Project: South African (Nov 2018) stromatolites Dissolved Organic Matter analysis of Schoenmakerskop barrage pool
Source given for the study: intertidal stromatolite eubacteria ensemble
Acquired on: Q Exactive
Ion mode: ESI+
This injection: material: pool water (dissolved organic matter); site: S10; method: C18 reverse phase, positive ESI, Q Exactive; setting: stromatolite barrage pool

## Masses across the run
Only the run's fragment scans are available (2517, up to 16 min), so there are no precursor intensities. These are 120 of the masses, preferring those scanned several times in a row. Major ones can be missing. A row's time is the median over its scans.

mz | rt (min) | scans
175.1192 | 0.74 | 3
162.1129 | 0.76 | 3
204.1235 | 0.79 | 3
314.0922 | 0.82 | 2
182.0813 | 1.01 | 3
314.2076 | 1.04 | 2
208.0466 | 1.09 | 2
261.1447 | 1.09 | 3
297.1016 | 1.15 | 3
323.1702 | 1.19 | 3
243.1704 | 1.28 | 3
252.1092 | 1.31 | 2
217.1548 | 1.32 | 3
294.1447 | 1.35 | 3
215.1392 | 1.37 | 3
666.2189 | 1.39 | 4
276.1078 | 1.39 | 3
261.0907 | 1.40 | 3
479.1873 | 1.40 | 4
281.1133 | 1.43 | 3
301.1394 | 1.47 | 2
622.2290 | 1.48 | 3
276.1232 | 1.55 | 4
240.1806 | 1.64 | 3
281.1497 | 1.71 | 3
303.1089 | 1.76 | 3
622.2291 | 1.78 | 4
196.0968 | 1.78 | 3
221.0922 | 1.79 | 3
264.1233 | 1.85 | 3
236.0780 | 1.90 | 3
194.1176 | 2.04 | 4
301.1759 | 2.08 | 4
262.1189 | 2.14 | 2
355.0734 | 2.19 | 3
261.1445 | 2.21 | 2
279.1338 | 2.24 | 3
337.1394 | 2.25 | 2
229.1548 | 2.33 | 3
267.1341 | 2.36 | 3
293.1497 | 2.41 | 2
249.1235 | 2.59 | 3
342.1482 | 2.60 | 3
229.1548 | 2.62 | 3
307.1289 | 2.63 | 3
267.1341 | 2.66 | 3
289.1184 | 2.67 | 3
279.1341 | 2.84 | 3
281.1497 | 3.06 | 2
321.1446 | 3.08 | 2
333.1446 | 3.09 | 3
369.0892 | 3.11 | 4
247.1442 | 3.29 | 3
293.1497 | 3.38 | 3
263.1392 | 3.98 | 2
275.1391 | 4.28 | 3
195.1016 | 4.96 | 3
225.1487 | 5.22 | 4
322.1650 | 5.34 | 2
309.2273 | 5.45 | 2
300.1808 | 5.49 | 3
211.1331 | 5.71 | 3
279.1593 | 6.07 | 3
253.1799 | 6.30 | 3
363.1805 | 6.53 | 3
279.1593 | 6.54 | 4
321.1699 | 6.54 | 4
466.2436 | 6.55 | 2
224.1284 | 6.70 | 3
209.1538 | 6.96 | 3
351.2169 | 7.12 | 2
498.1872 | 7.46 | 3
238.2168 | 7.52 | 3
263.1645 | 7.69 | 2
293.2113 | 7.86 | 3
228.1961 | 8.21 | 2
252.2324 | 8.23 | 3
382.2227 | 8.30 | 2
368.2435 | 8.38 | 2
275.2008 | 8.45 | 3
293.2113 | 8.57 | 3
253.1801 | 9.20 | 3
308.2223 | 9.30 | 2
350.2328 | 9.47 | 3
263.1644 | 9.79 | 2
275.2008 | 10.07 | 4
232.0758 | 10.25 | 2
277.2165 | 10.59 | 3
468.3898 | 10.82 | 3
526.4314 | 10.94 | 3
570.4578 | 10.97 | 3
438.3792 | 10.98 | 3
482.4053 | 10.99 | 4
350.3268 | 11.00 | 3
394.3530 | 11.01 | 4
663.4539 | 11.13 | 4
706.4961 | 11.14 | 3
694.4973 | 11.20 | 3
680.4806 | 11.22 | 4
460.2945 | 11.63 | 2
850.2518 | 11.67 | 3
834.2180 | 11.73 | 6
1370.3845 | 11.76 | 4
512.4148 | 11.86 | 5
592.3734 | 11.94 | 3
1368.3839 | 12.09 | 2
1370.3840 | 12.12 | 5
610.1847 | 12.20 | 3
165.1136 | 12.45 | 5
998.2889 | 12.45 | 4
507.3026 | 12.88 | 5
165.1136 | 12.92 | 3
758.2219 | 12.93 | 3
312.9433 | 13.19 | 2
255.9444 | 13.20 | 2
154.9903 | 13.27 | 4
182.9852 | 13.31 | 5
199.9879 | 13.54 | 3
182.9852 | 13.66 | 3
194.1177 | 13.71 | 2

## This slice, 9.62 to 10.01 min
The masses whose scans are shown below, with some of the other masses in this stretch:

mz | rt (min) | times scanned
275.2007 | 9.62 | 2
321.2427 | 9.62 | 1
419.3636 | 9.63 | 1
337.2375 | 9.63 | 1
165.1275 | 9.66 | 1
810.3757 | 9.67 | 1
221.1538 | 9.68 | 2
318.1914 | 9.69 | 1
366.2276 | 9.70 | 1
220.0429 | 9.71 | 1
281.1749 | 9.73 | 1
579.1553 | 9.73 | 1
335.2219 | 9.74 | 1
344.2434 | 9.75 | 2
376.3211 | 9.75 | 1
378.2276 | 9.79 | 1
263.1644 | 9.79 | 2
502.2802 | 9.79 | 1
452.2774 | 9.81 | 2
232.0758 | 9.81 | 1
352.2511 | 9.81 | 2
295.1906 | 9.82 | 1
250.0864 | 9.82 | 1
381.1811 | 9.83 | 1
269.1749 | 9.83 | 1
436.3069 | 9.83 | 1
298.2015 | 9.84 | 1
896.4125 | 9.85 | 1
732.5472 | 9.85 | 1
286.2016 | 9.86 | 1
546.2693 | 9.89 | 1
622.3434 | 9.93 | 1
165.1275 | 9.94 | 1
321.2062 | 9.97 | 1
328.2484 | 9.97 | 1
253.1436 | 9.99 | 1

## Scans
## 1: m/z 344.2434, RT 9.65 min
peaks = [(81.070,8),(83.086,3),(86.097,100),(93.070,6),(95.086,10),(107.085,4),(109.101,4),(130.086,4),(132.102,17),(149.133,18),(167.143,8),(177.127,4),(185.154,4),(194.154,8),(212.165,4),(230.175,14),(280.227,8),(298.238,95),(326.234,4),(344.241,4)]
C18H34NO5+; most likely C18H33NO5 as [M+H]+. No structure assigned. Likely class: Carboxylic acids and derivatives.
Annotated peaks: m/z 344.241 C18H34NO5+ (precursor) | m/z 298.238 C17H32NO3+ (CH2O2 lost) | m/z 280.227 C17H30NO2+ (CH2O2 + H2O lost) | m/z 230.175 C12H24NO3+ | m/z 212.165 C12H22NO2+ | m/z 194.154 C12H20NO+ | m/z 167.143 C11H19O+ | m/z 149.133 C11H17+ | m/z 132.102 C6H14NO2+ | m/z 107.085 C8H11+ | m/z 95.086 C7H11+ | m/z 93.070 C7H9+ | m/z 86.097 C5H12N+ | m/z 81.070 C6H9+

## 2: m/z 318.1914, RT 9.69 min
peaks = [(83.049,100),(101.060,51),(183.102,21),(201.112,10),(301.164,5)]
Composition C15H28NO6+; not identified further.
Annotated peaks: m/z 301.164 C15H25O6+ (NH3 lost) | m/z 201.112 C10H17O4+ | m/z 183.102 C10H15O3+ | m/z 101.060 C5H9O2+ | m/z 83.049 C5H7O+

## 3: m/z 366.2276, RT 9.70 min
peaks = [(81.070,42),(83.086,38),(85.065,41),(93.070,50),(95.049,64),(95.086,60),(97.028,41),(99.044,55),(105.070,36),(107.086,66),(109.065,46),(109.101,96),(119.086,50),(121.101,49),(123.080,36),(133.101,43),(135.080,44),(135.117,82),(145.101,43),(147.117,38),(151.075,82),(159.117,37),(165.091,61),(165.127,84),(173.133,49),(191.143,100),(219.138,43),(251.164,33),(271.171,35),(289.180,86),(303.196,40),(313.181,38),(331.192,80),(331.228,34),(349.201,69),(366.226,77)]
C20H32NO5+; most likely C20H28O5 as [M+NH4]+. No structure assigned.
Annotated peaks: m/z 366.226 C20H32NO5+ (precursor) | m/z 349.201 C20H29O5+ (NH3 lost) | m/z 303.196 C19H27O3+ (CH5NO2 lost) | m/z 289.180 C18H25O3+ (C2H7NO2 lost) | m/z 251.164 C15H23O3+ | m/z 219.138 C14H19O2+ | m/z 191.143 C13H19O+ | m/z 173.133 C13H17+ | m/z 165.127 C11H17O+ | m/z 165.091 C10H13O2+ | m/z 159.117 C12H15+ | m/z 151.075 C9H11O2+ | m/z 147.117 C11H15+ | m/z 145.101 C11H13+ | m/z 135.117 C10H15+ | m/z 135.080 C9H11O+ | m/z 133.101 C10H13+ | m/z 123.080 C8H11O+ | m/z 119.086 C9H11+ | m/z 109.101 C8H13+ | m/z 109.065 C7H9O+ | m/z 107.086 C8H11+ | m/z 105.070 C8H9+ | m/z 99.044 C5H7O2+ | m/z 97.028 C5H5O2+ | m/z 95.086 C7H11+ | m/z 95.049 C6H7O+ | m/z 93.070 C7H9+ | m/z 85.065 C5H9O+ | m/z 83.086 C6H11+ | m/z 81.070 C6H9+

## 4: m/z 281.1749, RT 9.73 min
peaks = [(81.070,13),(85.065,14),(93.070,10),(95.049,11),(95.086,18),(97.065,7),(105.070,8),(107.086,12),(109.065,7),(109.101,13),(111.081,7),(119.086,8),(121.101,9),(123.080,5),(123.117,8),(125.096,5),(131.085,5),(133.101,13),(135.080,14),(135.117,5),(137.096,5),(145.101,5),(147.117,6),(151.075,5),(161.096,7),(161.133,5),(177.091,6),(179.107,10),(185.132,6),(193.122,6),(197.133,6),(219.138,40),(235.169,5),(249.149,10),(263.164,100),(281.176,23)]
Level 3: related to the [M+H-H2O]+ ion of 5-hydroxyculmorin, CC1(C)C(O)CCC2(C)C3C(O)CC2(C)C(O)C31, with +CO2 (+43.9898 Da). That gives C16H25O4+. The formula is firmer than the structure.
Annotated peaks: m/z 281.176 C16H25O4+ (precursor) | m/z 263.164 C16H23O3+ (H2O lost) | m/z 235.169 C15H23O2+ (CH2O2 lost) | m/z 219.138 C14H19O2+ (C2H6O2 lost) | m/z 193.122 C12H17O2+ (C4H8O2 lost) | m/z 179.107 C11H15O2+ | m/z 177.091 C11H13O2+ | m/z 161.133 C12H17+ | m/z 151.075 C9H11O2+ | m/z 147.117 C11H15+ | m/z 145.101 C11H13+ | m/z 137.096 C9H13O+ | m/z 135.117 C10H15+ | m/z 135.080 C9H11O+ | m/z 133.101 C10H13+ | m/z 131.085 C10H11+ | m/z 125.096 C8H13O+ | m/z 123.117 C9H15+ | m/z 123.080 C8H11O+ | m/z 119.086 C9H11+ | m/z 111.081 C7H11O+ | m/z 109.101 C8H13+ | m/z 109.065 C7H9O+ | m/z 107.086 C8H11+ | m/z 105.070 C8H9+ | m/z 97.065 C6H9O+ | m/z 95.086 C7H11+ | m/z 95.049 C6H7O+ | m/z 93.070 C7H9+ | m/z 85.065 C5H9O+ | m/z 81.070 C6H9+

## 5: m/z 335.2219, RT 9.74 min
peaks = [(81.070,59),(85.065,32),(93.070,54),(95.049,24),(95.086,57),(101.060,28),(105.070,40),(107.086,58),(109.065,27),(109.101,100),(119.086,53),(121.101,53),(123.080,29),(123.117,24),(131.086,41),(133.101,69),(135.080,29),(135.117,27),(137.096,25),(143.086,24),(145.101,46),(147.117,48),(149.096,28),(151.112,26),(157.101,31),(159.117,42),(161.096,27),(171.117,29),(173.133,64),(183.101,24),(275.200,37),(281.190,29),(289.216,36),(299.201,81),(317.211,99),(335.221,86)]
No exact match. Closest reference: a known compound, CC1CCC2(CO)C(C(=O)O)=CCCC2C1(C)CCC(CO)CCO ([M+H-2H2O]+ 319.2268), shifted by +15.9949 (+O). That gives C20H31O4+. The scaffold is a hypothesis.
Annotated peaks: m/z 335.221 C20H31O4+ (precursor) | m/z 317.211 C20H29O3+ (H2O lost) | m/z 299.201 C20H27O2+ (2 H2O lost) | m/z 289.216 C19H29O2+ (CH2O2 lost) | m/z 173.133 C13H17+ | m/z 171.117 C13H15+ | m/z 161.096 C11H13O+ | m/z 159.117 C12H15+ | m/z 157.101 C12H13+ | m/z 151.112 C10H15O+ | m/z 149.096 C10H13O+ | m/z 147.117 C11H15+ | m/z 145.101 C11H13+ | m/z 143.086 C11H11+ | m/z 137.096 C9H13O+ | m/z 135.117 C10H15+ | m/z 135.080 C9H11O+ | m/z 133.101 C10H13+ | m/z 131.086 C10H11+ | m/z 123.117 C9H15+ | m/z 123.080 C8H11O+ | m/z 119.086 C9H11+ | m/z 109.101 C8H13+ | m/z 109.065 C7H9O+ | m/z 107.086 C8H11+ | m/z 105.070 C8H9+ | m/z 101.060 C5H9O2+ | m/z 95.086 C7H11+ | m/z 95.049 C6H7O+ | m/z 93.070 C7H9+ | m/z 85.065 C5H9O+ | m/z 81.070 C6H9+

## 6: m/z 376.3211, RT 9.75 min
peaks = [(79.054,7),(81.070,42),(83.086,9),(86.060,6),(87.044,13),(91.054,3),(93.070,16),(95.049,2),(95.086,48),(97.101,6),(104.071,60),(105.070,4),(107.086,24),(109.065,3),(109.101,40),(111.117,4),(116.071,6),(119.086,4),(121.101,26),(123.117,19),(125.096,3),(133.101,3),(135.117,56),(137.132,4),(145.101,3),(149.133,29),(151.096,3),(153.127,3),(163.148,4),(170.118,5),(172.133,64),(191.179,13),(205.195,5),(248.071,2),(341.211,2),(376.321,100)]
C24H42NO2+; most likely C24H41NO2 as [M+H]+. No structure assigned.
Annotated peaks: m/z 376.321 C24H42NO2+ (precursor) | m/z 205.195 C15H25+ | m/z 191.179 C14H23+ | m/z 172.133 C9H18NO2+ | m/z 170.118 C9H16NO2+ | m/z 163.148 C12H19+ | m/z 153.127 C10H17O+ | m/z 149.133 C11H17+ | m/z 145.101 C11H13+ | m/z 137.132 C10H17+ | m/z 135.117 C10H15+ | m/z 133.101 C10H13+ | m/z 125.096 C8H13O+ | m/z 123.117 C9H15+ | m/z 119.086 C9H11+ | m/z 116.071 C5H10NO2+ | m/z 111.117 C8H15+ | m/z 109.101 C8H13+ | m/z 109.065 C7H9O+ | m/z 107.086 C8H11+ | m/z 105.070 C8H9+ | m/z 104.071 C4H10NO2+ | m/z 97.101 C7H13+ | m/z 95.086 C7H11+ | m/z 93.070 C7H9+ | m/z 91.054 C7H7+ | m/z 87.044 C4H7O2+ | m/z 86.060 C4H8NO+ | m/z 83.086 C6H11+ | m/z 81.070 C6H9+ | m/z 79.054 C6H7+

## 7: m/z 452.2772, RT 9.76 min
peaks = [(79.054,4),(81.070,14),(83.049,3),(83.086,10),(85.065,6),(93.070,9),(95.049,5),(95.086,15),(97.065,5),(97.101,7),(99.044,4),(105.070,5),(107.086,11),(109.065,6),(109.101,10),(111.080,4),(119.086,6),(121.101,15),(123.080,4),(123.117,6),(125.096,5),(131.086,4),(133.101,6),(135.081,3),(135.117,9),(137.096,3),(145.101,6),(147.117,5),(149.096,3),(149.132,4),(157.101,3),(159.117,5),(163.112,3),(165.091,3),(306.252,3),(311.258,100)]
lysophosphatidylethanolamine; LPE 16:1; C21H42NO7P; [M+H]+.
Annotated peaks: m/z 311.258 C19H35O3+ | m/z 159.117 C12H15+ | m/z 147.117 C11H15+ | m/z 145.101 C11H13+ | m/z 135.117 C10H15+ | m/z 133.101 C10H13+ | m/z 125.096 C8H13O+ | m/z 123.117 C9H15+ | m/z 119.086 C9H11+ | m/z 111.080 C7H11O+ | m/z 109.101 C8H13+ | m/z 109.065 C7H9O+ | m/z 107.086 C8H11+ | m/z 105.070 C8H9+ | m/z 99.044 C5H7O2+ | m/z 97.101 C7H13+ | m/z 97.065 C6H9O+ | m/z 95.086 C7H11+ | m/z 95.049 C6H7O+ | m/z 93.070 C7H9+ | m/z 85.065 C5H9O+ | m/z 83.086 C6H11+ | m/z 81.070 C6H9+

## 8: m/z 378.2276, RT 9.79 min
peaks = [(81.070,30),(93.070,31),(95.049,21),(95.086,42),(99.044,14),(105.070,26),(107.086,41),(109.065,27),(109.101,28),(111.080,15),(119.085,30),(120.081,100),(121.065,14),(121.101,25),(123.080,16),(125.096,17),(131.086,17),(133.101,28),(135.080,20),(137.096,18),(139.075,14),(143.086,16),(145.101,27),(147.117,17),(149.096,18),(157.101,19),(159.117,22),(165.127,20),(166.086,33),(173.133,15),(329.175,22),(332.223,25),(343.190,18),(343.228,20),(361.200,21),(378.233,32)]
Composition C21H32NO5+; not identified further.
Annotated peaks: m/z 343.190 C21H27O4+ (H2O + NH3 lost) | m/z 332.223 C20H30NO3+ (CH2O2 lost) | m/z 329.175 C20H25O4+ | m/z 173.133 C13H17+ | m/z 166.086 C9H12NO2+ | m/z 165.127 C11H17O+ | m/z 159.117 C12H15+ | m/z 157.101 C12H13+ | m/z 149.096 C10H13O+ | m/z 147.117 C11H15+ | m/z 145.101 C11H13+ | m/z 143.086 C11H11+ | m/z 139.075 C8H11O2+ | m/z 137.096 C9H13O+ | m/z 135.080 C9H11O+ | m/z 133.101 C10H13+ | m/z 131.086 C10H11+ | m/z 125.096 C8H13O+ | m/z 123.080 C8H11O+ | m/z 121.065 C8H9O+ | m/z 119.085 C9H11+ | m/z 111.080 C7H11O+ | m/z 109.101 C8H13+ | m/z 109.065 C7H9O+ | m/z 107.086 C8H11+ | m/z 105.070 C8H9+ | m/z 99.044 C5H7O2+ | m/z 95.086 C7H11+ | m/z 95.049 C6H7O+ | m/z 93.070 C7H9+ | m/z 81.070 C6H9+

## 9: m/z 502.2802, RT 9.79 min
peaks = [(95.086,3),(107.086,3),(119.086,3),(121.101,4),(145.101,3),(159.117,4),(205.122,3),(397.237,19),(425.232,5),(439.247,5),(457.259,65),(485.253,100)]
C28H40NO7+; most likely C28H36O7 as [M+NH4]+. No structure assigned.
Annotated peaks: m/z 485.253 C28H37O7+ (NH3 lost) | m/z 457.259 C27H37O6+ (CH3NO lost) | m/z 439.247 C27H35O5+ (CH5NO2 lost) | m/z 425.232 C26H33O5+ (C2H7NO2 lost) | m/z 397.237 C25H33O4+

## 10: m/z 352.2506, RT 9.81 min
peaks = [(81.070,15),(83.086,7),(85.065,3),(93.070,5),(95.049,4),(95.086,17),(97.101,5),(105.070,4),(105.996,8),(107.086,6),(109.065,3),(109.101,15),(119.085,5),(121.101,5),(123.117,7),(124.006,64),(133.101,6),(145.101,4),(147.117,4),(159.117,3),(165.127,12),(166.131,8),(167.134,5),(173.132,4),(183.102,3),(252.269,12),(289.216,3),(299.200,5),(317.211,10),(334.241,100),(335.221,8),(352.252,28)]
C17H38NO4S+; most likely C17H37NO4S as [M+H]+. No structure assigned.
Annotated peaks: m/z 352.252 C17H38NO4S+ (precursor) | m/z 334.241 C17H36NO3S+ (H2O lost) | m/z 252.269 C17H34N+ | m/z 165.127 C11H17O+ | m/z 133.101 C10H13+ | m/z 124.006 C2H6NO3S+ | m/z 123.117 C9H15+ | m/z 119.085 C9H11+ | m/z 109.101 C8H13+ | m/z 107.086 C8H11+ | m/z 105.996 C2H4NO2S+ | m/z 97.101 C7H13+ | m/z 95.086 C7H11+ | m/z 93.070 C7H9+ | m/z 83.086 C6H11+ | m/z 81.070 C6H9+

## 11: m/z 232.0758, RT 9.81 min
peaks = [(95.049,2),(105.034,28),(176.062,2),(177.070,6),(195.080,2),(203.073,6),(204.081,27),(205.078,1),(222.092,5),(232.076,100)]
Composition C16H10NO+; not identified further. Likely class: Benzene and substituted derivatives.
Annotated peaks: m/z 232.076 C16H10NO+ (precursor) | m/z 204.081 C15H10N+ (CO lost) | m/z 203.073 C15H9N+• | m/z 177.070 C14H9+ (C2HNO lost) | m/z 105.034 C7H5O+

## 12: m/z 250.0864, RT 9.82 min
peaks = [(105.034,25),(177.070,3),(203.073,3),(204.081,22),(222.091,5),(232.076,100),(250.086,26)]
Composition C16H12NO2+; not identified further.
Annotated peaks: m/z 250.086 C16H12NO2+ (precursor) | m/z 232.076 C16H10NO+ (H2O lost) | m/z 222.091 C15H12NO+ (CO lost) | m/z 204.081 C15H10N+ (CH2O2 lost) | m/z 105.034 C7H5O+

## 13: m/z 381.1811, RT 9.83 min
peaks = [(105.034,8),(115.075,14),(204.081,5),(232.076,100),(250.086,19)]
C22H25N2O4+; most likely C22H21NO4 as [M+NH4]+. No structure assigned. Likely class: Benzene and substituted derivatives.
Ranked candidates for C22H21NO4 [M+NH4]+: CCC(COC(=O)C(C#N)=C(c1ccccc1)c1ccccc1)CC(=O)O, p=0.35 | N#CC(C(=O)OCCCCCC(=O)O)=C(c1ccccc1)c1ccccc1 (in silico), p=0.13 | not listed, p=0.52
Annotated peaks: m/z 250.086 C16H12NO2+ | m/z 232.076 C16H10NO+ | m/z 204.081 C15H10N+ | m/z 115.075 C6H11O2+ | m/z 105.034 C7H5O+

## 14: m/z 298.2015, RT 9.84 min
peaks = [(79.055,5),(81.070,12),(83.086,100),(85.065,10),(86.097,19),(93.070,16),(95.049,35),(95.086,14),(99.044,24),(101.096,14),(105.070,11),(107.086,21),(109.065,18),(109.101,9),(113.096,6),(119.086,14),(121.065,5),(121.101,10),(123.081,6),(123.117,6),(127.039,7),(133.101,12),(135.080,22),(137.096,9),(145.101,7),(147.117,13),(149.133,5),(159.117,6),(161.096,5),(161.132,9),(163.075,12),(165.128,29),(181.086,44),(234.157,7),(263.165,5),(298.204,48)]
Composition C16H28NO4+; not identified further.
Annotated peaks: m/z 298.204 C16H28NO4+ (precursor) | m/z 263.165 C16H23O3+ (H2O + NH3 lost) | m/z 181.086 C10H13O3+ | m/z 165.128 C11H17O+ | m/z 163.075 C10H11O2+ | m/z 161.132 C12H17+ | m/z 161.096 C11H13O+ | m/z 159.117 C12H15+ | m/z 149.133 C11H17+ | m/z 147.117 C11H15+ | m/z 145.101 C11H13+ | m/z 137.096 C9H13O+ | m/z 135.080 C9H11O+ | m/z 133.101 C10H13+ | m/z 127.039 C6H7O3+ | m/z 123.117 C9H15+ | m/z 123.081 C8H11O+ | m/z 121.065 C8H9O+ | m/z 119.086 C9H11+ | m/z 113.096 C7H13O+ | m/z 109.101 C8H13+ | m/z 109.065 C7H9O+ | m/z 107.086 C8H11+ | m/z 105.070 C8H9+ | m/z 101.096 C6H13O+ | m/z 99.044 C5H7O2+ | m/z 95.086 C7H11+ | m/z 95.049 C6H7O+ | m/z 93.070 C7H9+ | m/z 85.065 C5H9O+ | m/z 83.086 C6H11+ | m/z 81.070 C6H9+ | m/z 79.055 C6H7+

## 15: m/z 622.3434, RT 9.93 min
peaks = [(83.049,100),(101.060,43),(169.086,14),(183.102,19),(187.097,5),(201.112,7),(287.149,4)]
C29H52NO13+; most likely C29H48O13 as [M+NH4]+. No structure assigned. Likely class: Carboxylic acids and derivatives.
Annotated peaks: m/z 287.149 C14H23O6+ | m/z 201.112 C10H17O4+ | m/z 187.097 C9H15O4+ | m/z 183.102 C10H15O3+ | m/z 169.086 C9H13O3+ | m/z 101.060 C5H9O2+ | m/z 83.049 C5H7O+

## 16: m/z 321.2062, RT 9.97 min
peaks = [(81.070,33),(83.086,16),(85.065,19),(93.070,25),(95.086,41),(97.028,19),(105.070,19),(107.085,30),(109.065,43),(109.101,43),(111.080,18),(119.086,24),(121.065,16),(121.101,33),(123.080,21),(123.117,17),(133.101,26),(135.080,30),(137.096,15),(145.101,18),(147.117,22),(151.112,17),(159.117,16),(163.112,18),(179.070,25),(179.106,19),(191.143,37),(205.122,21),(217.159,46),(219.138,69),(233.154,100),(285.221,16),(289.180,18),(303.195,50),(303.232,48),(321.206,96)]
Composition C19H29O4+; not identified further.
Annotated peaks: m/z 321.206 C19H29O4+ (precursor) | m/z 303.195 C19H27O3+ (H2O lost) | m/z 289.180 C18H25O3+ (CH4O lost) | m/z 233.154 C15H21O2+ (C4H8O2 lost) | m/z 219.138 C14H19O2+ | m/z 217.159 C15H21O+ | m/z 205.122 C13H17O2+ | m/z 191.143 C13H19O+ | m/z 179.106 C11H15O2+ | m/z 179.070 C10H11O3+ | m/z 163.112 C11H15O+ | m/z 159.117 C12H15+ | m/z 151.112 C10H15O+ | m/z 147.117 C11H15+ | m/z 145.101 C11H13+ | m/z 137.096 C9H13O+ | m/z 135.080 C9H11O+ | m/z 133.101 C10H13+ | m/z 123.117 C9H15+ | m/z 123.080 C8H11O+ | m/z 121.065 C8H9O+ | m/z 119.086 C9H11+ | m/z 111.080 C7H11O+ | m/z 109.101 C8H13+ | m/z 109.065 C7H9O+ | m/z 107.085 C8H11+ | m/z 105.070 C8H9+ | m/z 97.028 C5H5O2+ | m/z 95.086 C7H11+ | m/z 93.070 C7H9+ | m/z 85.065 C5H9O+ | m/z 83.086 C6H11+ | m/z 81.070 C6H9+

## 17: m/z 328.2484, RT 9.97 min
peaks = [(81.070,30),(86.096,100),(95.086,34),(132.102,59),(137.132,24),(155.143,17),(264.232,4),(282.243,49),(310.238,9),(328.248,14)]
Level 3: related to the [M+H]+ ion of 3-hydroxydecanoyl leucine, CCCCCCCC(O)CC(=O)NC(CC(C)C)C(=O)O, with +C2H2 (+26.0157 Da). Likely C18H33NO4, observed as [M+H]+. Likely change: C2H2 more (two carbons and a double bond). The scaffold is a hypothesis.
Annotated peaks: m/z 328.248 C18H34NO4+ (precursor) | m/z 310.238 C18H32NO3+ (H2O lost) | m/z 282.243 C17H32NO2+ (CH2O2 lost) | m/z 264.232 C17H30NO+ (CH2O2 + H2O lost) | m/z 137.132 C10H17+ | m/z 132.102 C6H14NO2+ | m/z 95.086 C7H11+ | m/z 86.096 C5H12N+ | m/z 81.070 C6H9+

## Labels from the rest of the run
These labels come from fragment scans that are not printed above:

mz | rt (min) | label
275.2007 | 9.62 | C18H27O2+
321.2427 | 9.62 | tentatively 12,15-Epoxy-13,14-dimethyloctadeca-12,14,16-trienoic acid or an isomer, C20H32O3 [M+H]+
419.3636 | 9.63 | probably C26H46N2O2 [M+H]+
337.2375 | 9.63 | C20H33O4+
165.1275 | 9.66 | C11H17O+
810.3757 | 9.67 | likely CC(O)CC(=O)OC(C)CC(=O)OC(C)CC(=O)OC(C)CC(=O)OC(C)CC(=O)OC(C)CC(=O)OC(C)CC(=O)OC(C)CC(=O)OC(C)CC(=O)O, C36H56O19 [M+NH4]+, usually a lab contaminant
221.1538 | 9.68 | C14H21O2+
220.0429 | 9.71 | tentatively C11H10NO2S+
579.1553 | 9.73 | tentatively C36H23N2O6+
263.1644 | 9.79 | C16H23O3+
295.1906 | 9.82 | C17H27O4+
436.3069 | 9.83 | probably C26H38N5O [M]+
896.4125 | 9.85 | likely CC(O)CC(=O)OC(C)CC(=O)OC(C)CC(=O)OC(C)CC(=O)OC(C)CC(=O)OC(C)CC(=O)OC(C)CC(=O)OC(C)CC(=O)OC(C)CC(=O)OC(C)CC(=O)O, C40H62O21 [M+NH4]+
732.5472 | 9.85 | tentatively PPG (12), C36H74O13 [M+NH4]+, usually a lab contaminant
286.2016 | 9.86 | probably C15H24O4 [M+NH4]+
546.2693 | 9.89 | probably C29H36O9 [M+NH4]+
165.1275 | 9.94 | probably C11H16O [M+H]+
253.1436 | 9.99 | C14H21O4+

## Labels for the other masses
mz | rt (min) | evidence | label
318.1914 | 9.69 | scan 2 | C15H28NO6+
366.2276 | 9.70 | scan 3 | probably C20H28O5 [M+NH4]+
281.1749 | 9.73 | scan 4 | C16H25O4+
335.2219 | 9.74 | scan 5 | C20H31O4+
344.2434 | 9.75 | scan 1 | probably C18H33NO5 [M+H]+
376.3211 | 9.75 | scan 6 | probably C24H41NO2 [M+H]+
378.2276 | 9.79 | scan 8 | C21H32NO5+
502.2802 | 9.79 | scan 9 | probably C28H36O7 [M+NH4]+
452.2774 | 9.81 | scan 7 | LPE 16:1, C21H42NO7P [M+H]+
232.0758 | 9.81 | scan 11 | C16H10NO+
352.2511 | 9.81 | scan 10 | probably C17H37NO4S [M+H]+
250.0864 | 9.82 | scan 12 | C16H12NO2+
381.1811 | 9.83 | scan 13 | probably C22H21NO4 [M+NH4]+
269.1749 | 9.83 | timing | probably [M+H]+ of the molecule that gives 286.2016 (C15H24O4)
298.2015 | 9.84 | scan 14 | C16H28NO4+
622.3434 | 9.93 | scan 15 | probably C29H48O13 [M+NH4]+
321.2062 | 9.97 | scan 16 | C19H29O4+
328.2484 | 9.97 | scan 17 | probably C18H33NO4 [M+H]+

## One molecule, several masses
- At 9.86 min, 2 masses probably come from one molecule, C15H24O4: 286.2016 [M+NH4]+ and 269.1749 [M+H]+.